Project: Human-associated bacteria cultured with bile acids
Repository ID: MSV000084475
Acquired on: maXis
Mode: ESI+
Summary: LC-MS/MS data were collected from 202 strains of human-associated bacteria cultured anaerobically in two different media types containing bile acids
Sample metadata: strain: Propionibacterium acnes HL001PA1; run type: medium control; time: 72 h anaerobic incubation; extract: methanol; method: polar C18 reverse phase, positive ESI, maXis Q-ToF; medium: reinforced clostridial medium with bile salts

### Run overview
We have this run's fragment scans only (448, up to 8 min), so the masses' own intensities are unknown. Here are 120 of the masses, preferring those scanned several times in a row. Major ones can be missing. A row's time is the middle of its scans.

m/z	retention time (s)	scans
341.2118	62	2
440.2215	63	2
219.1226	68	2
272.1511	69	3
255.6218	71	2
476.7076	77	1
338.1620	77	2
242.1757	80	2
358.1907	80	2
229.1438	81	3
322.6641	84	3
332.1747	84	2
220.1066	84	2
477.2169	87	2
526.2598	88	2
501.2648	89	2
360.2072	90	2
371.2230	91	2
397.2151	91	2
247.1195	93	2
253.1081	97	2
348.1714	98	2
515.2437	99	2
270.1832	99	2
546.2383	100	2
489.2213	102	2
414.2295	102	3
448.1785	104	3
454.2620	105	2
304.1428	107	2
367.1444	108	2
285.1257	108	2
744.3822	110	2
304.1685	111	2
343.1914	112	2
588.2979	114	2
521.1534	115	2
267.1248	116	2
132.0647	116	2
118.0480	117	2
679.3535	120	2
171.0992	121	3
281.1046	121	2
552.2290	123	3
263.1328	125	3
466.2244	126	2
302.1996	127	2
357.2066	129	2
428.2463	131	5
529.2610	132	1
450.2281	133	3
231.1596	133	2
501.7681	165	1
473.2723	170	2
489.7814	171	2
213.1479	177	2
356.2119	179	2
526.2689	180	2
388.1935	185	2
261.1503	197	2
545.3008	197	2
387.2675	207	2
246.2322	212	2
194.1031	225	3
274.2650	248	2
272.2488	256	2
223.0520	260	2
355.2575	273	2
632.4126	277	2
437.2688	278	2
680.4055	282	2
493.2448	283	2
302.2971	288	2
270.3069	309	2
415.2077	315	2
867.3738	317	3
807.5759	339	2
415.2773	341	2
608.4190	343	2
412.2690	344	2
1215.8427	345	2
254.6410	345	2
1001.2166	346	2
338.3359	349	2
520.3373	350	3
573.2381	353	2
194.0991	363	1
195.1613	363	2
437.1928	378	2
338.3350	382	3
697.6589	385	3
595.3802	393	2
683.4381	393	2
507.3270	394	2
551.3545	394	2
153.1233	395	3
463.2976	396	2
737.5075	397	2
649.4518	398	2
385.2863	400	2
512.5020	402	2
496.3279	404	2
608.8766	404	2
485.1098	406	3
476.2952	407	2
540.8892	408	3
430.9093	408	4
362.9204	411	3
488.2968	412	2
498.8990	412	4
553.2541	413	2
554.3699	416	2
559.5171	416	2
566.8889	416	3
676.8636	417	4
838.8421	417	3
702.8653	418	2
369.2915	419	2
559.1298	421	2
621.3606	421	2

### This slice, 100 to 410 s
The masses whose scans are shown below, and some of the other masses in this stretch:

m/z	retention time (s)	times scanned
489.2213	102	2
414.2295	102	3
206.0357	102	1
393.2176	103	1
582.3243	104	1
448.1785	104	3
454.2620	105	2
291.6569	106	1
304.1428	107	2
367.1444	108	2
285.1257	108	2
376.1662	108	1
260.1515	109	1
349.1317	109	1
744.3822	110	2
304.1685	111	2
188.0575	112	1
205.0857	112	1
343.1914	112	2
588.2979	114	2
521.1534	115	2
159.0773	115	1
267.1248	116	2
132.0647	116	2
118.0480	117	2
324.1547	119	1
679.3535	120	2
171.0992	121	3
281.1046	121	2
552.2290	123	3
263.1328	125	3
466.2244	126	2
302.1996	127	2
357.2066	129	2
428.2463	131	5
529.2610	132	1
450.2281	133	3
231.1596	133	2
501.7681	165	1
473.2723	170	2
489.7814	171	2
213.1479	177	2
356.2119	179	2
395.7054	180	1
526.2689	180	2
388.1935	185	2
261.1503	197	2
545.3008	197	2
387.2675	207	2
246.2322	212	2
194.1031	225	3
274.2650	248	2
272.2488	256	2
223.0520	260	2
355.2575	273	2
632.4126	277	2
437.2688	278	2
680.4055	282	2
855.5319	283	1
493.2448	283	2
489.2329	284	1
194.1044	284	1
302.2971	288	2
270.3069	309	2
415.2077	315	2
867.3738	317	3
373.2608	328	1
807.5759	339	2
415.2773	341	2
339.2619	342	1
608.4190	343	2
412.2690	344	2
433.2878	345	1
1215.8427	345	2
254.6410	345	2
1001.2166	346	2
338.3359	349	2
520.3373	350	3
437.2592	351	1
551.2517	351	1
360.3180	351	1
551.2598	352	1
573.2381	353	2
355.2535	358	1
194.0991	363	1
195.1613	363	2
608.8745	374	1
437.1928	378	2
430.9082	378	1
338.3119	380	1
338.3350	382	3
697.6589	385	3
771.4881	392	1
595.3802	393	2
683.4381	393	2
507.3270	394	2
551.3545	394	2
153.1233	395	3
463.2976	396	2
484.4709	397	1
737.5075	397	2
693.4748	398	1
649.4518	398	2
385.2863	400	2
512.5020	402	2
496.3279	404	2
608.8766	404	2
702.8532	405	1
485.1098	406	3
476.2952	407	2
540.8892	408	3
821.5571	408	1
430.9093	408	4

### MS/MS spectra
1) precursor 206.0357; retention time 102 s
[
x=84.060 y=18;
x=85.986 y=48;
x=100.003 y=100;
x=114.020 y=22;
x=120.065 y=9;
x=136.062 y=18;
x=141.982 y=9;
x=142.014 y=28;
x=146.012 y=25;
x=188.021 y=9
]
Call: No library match. No formula scored well.

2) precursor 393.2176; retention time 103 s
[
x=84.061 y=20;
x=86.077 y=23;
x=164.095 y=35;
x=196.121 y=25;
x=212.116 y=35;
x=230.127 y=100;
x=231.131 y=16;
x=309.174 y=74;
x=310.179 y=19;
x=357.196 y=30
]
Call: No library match. No formula scored well. Mass differences fit 2 H2O to 357.196.

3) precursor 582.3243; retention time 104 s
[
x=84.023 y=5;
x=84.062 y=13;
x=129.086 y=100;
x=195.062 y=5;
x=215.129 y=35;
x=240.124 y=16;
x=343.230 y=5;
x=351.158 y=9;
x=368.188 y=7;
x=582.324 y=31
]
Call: The ion is C26H44N7O8+. A better scan would help confirm this.

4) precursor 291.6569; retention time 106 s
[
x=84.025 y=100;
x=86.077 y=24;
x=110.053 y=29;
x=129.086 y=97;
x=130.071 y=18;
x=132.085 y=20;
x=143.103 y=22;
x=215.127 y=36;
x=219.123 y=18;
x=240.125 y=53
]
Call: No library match. No formula scored well.

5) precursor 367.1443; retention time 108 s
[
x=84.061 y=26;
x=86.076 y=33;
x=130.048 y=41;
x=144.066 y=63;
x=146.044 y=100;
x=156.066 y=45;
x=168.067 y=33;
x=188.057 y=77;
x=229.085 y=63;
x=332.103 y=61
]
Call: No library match. No formula scored well. Low-mass fragments fit 144.066 C6H10NO3+.

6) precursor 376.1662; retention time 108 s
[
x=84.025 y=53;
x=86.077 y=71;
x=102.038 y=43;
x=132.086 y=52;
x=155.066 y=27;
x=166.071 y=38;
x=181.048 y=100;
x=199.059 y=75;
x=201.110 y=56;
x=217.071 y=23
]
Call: Ion formula probably C19H23FN3O4+. A better scan would help confirm this.

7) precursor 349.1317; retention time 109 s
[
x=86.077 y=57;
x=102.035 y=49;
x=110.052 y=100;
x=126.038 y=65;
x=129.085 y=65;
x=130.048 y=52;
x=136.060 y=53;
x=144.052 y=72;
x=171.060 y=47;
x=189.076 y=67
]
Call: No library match. No formula scored well.

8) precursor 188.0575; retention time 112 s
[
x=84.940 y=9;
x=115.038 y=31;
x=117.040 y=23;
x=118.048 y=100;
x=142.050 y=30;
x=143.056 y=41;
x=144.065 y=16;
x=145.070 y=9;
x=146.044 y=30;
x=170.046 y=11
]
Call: Ion formula probably C8H6N5O+. May be an in-source fragment. Much of the strong signal is not assigned to this ion.

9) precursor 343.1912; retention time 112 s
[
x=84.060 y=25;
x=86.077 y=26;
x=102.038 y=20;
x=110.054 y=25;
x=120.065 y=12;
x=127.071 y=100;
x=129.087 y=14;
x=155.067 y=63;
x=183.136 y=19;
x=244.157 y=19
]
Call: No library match. No formula scored well. Low-mass fragments fit 120.065 C4H10NO3+.

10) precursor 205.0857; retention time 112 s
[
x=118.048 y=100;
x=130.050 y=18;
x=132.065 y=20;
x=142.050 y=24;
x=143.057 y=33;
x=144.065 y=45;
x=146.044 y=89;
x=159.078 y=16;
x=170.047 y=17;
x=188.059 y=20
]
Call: Ion formula probably C12H13O3+. This spectrum alone may not be enough to confirm it. Much of the strong signal is not assigned to this ion.

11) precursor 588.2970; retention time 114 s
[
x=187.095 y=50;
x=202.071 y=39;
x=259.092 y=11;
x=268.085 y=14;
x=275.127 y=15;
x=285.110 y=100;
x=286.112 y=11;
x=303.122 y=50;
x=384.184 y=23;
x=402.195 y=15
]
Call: Ion formula probably C24H42N7O10+. A better scan would help confirm this.
Peak formulas, by exact mass: 202.071 = C8H12NO5+ | 268.085 = C15H12N2O3+• | 275.127 = C16H19O4+ | 285.110 = C13H13N6O2+ | 402.195 = C11H28N7O9+

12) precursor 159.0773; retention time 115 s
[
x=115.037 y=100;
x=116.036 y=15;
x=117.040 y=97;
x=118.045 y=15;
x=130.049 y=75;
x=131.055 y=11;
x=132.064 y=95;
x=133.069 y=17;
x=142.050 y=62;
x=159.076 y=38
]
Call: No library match. No formula scored well. Mass differences fit NH3 to 142.050. Low-mass fragments fit 142.050 C6H8NO3+.

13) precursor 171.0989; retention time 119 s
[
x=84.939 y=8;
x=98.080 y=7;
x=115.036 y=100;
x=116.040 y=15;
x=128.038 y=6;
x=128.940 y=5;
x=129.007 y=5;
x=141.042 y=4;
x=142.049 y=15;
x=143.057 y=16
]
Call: Ion formula probably C7H16NaO3+.
Chance of each structure for C7H16O3 [M+Na]+: 29% 3-[(2-methylpropan-2-yl)oxy]propane-1,2-diol, CC(C)(C)OCC(O)CO | 6% 2-[(2-methylpropan-2-yl)oxy]propane-1,3-diol, CC(C)(C)OC(CO)CO | 65% not listed
Peak formulas, by exact mass: 115.036 = C3H8NaO3+ (C4H8 lost)

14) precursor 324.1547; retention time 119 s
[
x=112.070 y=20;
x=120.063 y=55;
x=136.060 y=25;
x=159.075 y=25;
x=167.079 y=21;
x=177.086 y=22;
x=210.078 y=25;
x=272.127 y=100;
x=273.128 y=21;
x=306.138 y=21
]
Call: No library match. No formula scored well. Low-mass fragments fit 159.075 C6H11N2O3+.

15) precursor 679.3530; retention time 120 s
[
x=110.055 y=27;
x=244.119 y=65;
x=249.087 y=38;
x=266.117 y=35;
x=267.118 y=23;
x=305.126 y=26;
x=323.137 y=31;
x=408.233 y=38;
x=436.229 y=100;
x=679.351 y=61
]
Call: Ion formula probably C29H47N10O9+. A better scan would help confirm this.
Chance of each structure for C29H46N10O9 [M+H]+: 21% CC(C)CC(NC(=O)CNC(=O)C(CCC(N)=O)NC(=O)C(N)Cc1cnc[nH]1)C(=O)N1CCCC1C(=O)NC(CCC(N)=O)C(=O)O | 4% CC(NC(=O)C(NC(=O)C(Cc1cnc[nH]1)NC(=O)C(N)CCC(N)=O)C(C)C)C(=O)N1CCCC1C(=O)NC(CCC(N)=O)C(=O)O (in silico) | 75% not listed
Peak formulas, by exact mass: 266.117 = C17H16NO2+ | 679.351 = C29H47N10O9+ (precursor)

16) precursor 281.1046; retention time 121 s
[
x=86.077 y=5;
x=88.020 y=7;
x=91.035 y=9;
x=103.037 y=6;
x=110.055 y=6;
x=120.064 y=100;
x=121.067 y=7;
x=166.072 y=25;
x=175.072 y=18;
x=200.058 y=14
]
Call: Likely magnesium adduct ion: MgC11H19N3O2S+.

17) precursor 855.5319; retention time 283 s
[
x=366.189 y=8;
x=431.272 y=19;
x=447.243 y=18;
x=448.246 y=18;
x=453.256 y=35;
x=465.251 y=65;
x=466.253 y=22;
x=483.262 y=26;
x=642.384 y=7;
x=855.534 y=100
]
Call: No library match. No formula scored well.

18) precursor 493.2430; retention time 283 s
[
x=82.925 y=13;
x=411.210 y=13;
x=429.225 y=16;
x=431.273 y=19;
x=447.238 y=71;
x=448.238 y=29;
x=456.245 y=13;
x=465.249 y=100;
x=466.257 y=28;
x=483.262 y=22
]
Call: Ion formula probably C27H33N4O5+. A better scan would help confirm this.
Peak formulas, by exact mass: 429.225 = C23H31N3O5+• | 447.238 = C26H31N4O3+ (CH2O2 lost) | 465.249 = C26H33N4O4+ (CO lost)

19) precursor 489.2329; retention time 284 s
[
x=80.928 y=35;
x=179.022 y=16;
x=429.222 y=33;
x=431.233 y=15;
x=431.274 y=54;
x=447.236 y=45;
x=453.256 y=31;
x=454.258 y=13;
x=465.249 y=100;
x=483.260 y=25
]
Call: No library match. No formula scored well. Mass differences fit HCl to 453.256.

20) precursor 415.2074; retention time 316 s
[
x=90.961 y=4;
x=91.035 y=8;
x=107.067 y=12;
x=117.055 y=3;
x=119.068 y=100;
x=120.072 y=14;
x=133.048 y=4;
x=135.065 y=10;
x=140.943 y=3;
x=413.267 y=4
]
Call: Ion formula probably C22H32NaO6+. A better scan would help confirm this.

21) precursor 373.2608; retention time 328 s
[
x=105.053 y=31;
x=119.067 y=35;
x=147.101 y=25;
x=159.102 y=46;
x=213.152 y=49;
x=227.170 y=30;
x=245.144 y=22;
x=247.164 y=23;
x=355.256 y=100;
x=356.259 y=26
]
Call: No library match. No formula scored well. Low-mass fragments fit 159.102 C8H15O3+.

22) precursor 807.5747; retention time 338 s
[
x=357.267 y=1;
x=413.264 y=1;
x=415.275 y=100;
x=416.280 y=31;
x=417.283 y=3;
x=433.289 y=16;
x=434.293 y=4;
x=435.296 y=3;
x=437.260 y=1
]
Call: The ion is C48H80NaO8+. A better scan would help confirm this. Much of the strong signal is not assigned to this ion.

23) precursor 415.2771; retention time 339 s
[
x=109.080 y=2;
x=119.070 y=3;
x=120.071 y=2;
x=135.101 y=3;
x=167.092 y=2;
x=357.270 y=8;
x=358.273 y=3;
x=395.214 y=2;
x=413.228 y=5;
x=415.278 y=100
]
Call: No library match. No formula scored well. Low-mass fragments fit 135.101 C6H15O3+, 119.070 C5H11O3+.

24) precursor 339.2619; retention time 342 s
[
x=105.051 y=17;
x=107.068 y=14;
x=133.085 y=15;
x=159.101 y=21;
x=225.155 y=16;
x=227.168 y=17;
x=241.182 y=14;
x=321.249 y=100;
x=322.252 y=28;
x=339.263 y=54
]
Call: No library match. No formula scored well.

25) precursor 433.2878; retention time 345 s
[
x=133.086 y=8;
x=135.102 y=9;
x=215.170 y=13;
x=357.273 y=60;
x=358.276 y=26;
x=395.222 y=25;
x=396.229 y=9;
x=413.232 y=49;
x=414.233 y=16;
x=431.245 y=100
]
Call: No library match. No formula scored well. Low-mass fragments fit 135.102 C6H15O3+.

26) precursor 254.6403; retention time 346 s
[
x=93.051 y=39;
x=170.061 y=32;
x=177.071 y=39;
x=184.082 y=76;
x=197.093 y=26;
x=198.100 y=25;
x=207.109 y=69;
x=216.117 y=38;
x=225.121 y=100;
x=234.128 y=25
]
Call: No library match. No formula scored well.

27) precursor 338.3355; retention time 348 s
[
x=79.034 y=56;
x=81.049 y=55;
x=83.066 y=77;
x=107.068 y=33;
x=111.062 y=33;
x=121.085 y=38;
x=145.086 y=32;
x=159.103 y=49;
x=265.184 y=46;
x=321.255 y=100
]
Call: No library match. No formula scored well. Low-mass fragments fit 121.085 C5H13O3+.

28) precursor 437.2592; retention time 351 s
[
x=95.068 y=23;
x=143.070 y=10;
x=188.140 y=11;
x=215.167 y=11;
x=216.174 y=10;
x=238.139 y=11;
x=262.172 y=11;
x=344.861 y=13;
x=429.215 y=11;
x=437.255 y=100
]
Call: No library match. No formula scored well.

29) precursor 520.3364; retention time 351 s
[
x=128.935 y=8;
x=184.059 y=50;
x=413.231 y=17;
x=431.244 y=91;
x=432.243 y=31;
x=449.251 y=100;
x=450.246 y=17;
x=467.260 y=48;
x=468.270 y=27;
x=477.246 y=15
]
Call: Tentatively the lipid LPC 18:2 (C26H50NO7P, [M+H]+). A better scan would help confirm this.
Peak formulas, by exact mass: 184.059 = C8H10NO4+ | 431.244 = C21H38NO6P+•

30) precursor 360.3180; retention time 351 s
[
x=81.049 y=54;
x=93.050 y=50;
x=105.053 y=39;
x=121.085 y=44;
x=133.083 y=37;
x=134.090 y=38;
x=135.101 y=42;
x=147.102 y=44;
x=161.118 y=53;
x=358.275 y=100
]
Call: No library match. No formula scored well. Low-mass fragments fit 147.102 C7H15O3+, 135.101 C6H15O3+.

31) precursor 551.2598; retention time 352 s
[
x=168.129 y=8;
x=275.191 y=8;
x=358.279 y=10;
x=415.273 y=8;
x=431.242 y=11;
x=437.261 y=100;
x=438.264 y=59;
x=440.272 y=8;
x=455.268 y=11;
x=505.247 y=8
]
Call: Ion formula probably C30H40NaO8+. A better scan would help confirm this. Much of the strong signal is not assigned to this ion.

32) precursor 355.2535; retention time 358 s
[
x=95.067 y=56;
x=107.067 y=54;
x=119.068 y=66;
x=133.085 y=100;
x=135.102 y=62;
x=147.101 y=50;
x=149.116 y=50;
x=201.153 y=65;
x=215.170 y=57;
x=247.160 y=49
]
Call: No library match. No formula scored well. Low-mass fragments fit 149.116 C7H17O3+, 135.102 C6H15O3+.

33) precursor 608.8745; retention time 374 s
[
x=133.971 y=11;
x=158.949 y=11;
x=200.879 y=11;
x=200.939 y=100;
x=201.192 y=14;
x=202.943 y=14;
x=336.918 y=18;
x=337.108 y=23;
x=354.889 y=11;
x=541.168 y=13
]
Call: Likely inorganic or metal-containing ion. A better scan would help confirm this.

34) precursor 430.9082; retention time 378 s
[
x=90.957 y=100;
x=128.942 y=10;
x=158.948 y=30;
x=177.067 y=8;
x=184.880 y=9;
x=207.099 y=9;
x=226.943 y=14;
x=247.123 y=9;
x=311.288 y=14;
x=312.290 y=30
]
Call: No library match. No formula scored well.

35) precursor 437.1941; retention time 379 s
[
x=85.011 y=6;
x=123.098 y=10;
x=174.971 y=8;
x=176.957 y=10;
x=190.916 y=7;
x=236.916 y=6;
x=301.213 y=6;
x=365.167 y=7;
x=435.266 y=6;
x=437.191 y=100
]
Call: Ion formula probably C24H30NaO6+. A better scan would help confirm this.

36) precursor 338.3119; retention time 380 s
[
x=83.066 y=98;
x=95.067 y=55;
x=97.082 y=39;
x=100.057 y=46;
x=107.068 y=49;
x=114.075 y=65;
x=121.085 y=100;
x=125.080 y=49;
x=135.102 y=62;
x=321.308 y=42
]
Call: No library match. No formula scored well. Low-mass fragments fit 135.102 C6H15O3+.

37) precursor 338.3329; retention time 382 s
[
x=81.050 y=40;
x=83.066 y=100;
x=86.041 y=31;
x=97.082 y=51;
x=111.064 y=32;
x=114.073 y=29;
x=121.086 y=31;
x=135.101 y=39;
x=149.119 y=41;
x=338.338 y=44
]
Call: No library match. No formula scored well. Low-mass fragments fit 135.101 C6H15O3+, 121.086 C5H13O3+.

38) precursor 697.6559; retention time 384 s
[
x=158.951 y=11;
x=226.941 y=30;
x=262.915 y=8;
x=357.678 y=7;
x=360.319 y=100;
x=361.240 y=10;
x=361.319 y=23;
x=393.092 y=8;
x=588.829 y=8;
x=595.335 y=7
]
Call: The ion is C44H86N2NaO2+. A better scan would help confirm this. Much of the strong signal is not assigned to this ion.

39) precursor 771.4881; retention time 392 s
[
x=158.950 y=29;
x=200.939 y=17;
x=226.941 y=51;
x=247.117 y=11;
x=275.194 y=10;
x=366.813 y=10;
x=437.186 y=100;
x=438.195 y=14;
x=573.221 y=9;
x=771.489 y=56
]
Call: Ion formula probably C40H72N2O10P+. A better scan would help confirm this. Much of the strong signal is not assigned to this ion.

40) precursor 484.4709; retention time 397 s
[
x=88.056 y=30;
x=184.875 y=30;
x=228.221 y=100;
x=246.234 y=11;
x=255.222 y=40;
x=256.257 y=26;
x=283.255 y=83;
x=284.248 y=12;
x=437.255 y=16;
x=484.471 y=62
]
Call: Ion formula probably C30H62NO3+. A better scan would help confirm this. Much of the strong signal is not assigned to this ion.

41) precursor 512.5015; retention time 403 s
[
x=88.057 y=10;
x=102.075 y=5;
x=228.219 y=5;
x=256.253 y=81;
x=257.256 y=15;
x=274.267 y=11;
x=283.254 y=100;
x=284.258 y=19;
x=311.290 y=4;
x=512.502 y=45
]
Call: Ion formula probably C32H66NO3+. A better scan would help confirm this. Much of the strong signal is not assigned to this ion.

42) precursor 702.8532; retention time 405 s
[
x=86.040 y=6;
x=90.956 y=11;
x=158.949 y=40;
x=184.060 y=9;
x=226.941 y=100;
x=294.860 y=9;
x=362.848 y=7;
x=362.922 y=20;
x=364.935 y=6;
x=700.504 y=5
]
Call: Likely salt cluster ion: C7H14O21P2Na9+. A better scan would help confirm this.

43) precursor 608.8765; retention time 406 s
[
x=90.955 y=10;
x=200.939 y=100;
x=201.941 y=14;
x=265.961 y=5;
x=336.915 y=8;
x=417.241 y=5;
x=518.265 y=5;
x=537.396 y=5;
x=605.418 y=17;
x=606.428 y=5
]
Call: Likely salt cluster ion: C7H9N2O18Na7K+. A better scan would help confirm this.

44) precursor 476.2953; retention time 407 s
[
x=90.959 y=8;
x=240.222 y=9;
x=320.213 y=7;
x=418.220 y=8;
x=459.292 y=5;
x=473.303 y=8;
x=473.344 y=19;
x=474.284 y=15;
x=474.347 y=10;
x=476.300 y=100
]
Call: Ion formula probably C25H43NNaO6+. A better scan would help confirm this.

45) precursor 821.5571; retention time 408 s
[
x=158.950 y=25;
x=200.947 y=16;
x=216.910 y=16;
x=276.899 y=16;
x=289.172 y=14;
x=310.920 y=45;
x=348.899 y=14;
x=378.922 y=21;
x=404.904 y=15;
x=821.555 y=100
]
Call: Ion formula probably C48H78NaO9+. Another ion of the same compound would help confirm this. Much of the strong signal is not assigned to this ion.

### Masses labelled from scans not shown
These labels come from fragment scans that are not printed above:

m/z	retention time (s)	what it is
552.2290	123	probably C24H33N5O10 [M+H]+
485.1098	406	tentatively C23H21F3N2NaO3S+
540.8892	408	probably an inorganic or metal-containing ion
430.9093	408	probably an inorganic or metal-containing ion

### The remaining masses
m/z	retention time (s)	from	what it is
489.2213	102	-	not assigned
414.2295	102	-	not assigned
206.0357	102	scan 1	not assigned
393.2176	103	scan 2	not assigned
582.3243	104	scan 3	probably C26H44N7O8+
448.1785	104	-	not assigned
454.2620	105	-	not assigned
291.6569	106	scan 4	not assigned
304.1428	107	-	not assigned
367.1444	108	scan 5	not assigned
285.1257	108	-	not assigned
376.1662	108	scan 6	tentatively C19H23FN3O4+
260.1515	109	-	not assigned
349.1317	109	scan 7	not assigned
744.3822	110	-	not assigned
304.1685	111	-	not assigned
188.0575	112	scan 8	tentatively C8H6N5O+ (the spectrum may be mixed)
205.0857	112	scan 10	tentatively C12H13O3+ (the spectrum may be mixed)
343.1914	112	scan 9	not assigned
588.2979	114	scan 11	tentatively C24H42N7O10+
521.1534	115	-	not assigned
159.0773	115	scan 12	not assigned
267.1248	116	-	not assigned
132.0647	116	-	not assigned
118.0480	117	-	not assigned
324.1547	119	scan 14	not assigned
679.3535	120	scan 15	tentatively C29H47N10O9+
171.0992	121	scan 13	tentatively C7H16NaO3+
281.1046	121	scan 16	probably a magnesium adduct ion
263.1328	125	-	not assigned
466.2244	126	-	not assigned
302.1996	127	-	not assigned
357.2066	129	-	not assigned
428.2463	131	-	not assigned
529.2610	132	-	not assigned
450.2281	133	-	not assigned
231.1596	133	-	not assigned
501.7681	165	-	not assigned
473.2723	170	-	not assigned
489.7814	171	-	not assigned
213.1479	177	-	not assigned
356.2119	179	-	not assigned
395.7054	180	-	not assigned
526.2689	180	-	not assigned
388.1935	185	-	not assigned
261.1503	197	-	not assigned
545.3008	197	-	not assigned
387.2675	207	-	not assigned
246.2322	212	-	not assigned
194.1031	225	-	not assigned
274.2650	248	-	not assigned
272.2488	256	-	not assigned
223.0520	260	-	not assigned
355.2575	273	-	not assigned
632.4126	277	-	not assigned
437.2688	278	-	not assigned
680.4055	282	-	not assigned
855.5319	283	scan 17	not assigned
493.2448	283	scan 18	tentatively C27H33N4O5+
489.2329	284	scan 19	not assigned
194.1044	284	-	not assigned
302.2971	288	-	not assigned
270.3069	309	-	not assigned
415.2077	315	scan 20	tentatively C22H32NaO6+
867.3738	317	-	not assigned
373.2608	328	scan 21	not assigned
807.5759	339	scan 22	probably C48H80NaO8+ (the spectrum may be mixed)
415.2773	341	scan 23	not assigned
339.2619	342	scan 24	not assigned
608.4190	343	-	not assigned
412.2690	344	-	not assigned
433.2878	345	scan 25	not assigned
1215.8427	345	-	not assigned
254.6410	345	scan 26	not assigned
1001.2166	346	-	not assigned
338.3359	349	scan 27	not assigned
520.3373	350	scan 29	tentatively LPC 18:2, C26H50NO7P [M+H]+
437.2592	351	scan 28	not assigned
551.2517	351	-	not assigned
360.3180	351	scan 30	not assigned
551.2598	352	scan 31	tentatively C30H40NaO8+ (the spectrum may be mixed)
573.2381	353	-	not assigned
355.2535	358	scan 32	not assigned
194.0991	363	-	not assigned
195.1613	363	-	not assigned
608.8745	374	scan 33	probably an inorganic or metal-containing ion
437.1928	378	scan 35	tentatively C24H30NaO6+
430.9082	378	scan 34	not assigned
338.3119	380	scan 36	not assigned
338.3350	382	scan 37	not assigned
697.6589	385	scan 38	probably C44H86N2NaO2+ (the spectrum may be mixed)
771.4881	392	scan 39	tentatively C40H72N2O10P+ (the spectrum may be mixed)
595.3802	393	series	probably a PEG-type polymer or detergent, in a series with steps of C2H4O
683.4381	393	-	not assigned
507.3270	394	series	probably a PEG-type polymer or detergent, in a series with steps of C2H4O
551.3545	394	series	probably a PEG-type polymer or detergent, in a series with steps of C2H4O
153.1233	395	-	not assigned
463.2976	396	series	probably a PEG-type polymer or detergent, in a series with steps of C2H4O
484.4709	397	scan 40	tentatively C30H62NO3+ (the spectrum may be mixed)
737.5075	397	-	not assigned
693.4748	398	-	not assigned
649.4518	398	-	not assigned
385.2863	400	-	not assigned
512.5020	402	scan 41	tentatively C32H66NO3+ (the spectrum may be mixed)
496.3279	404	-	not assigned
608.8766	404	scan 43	probably a salt cluster ion
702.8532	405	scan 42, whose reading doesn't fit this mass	not assigned
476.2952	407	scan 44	tentatively C25H43NNaO6+
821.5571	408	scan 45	tentatively C48H78NaO9+ (the spectrum may be mixed)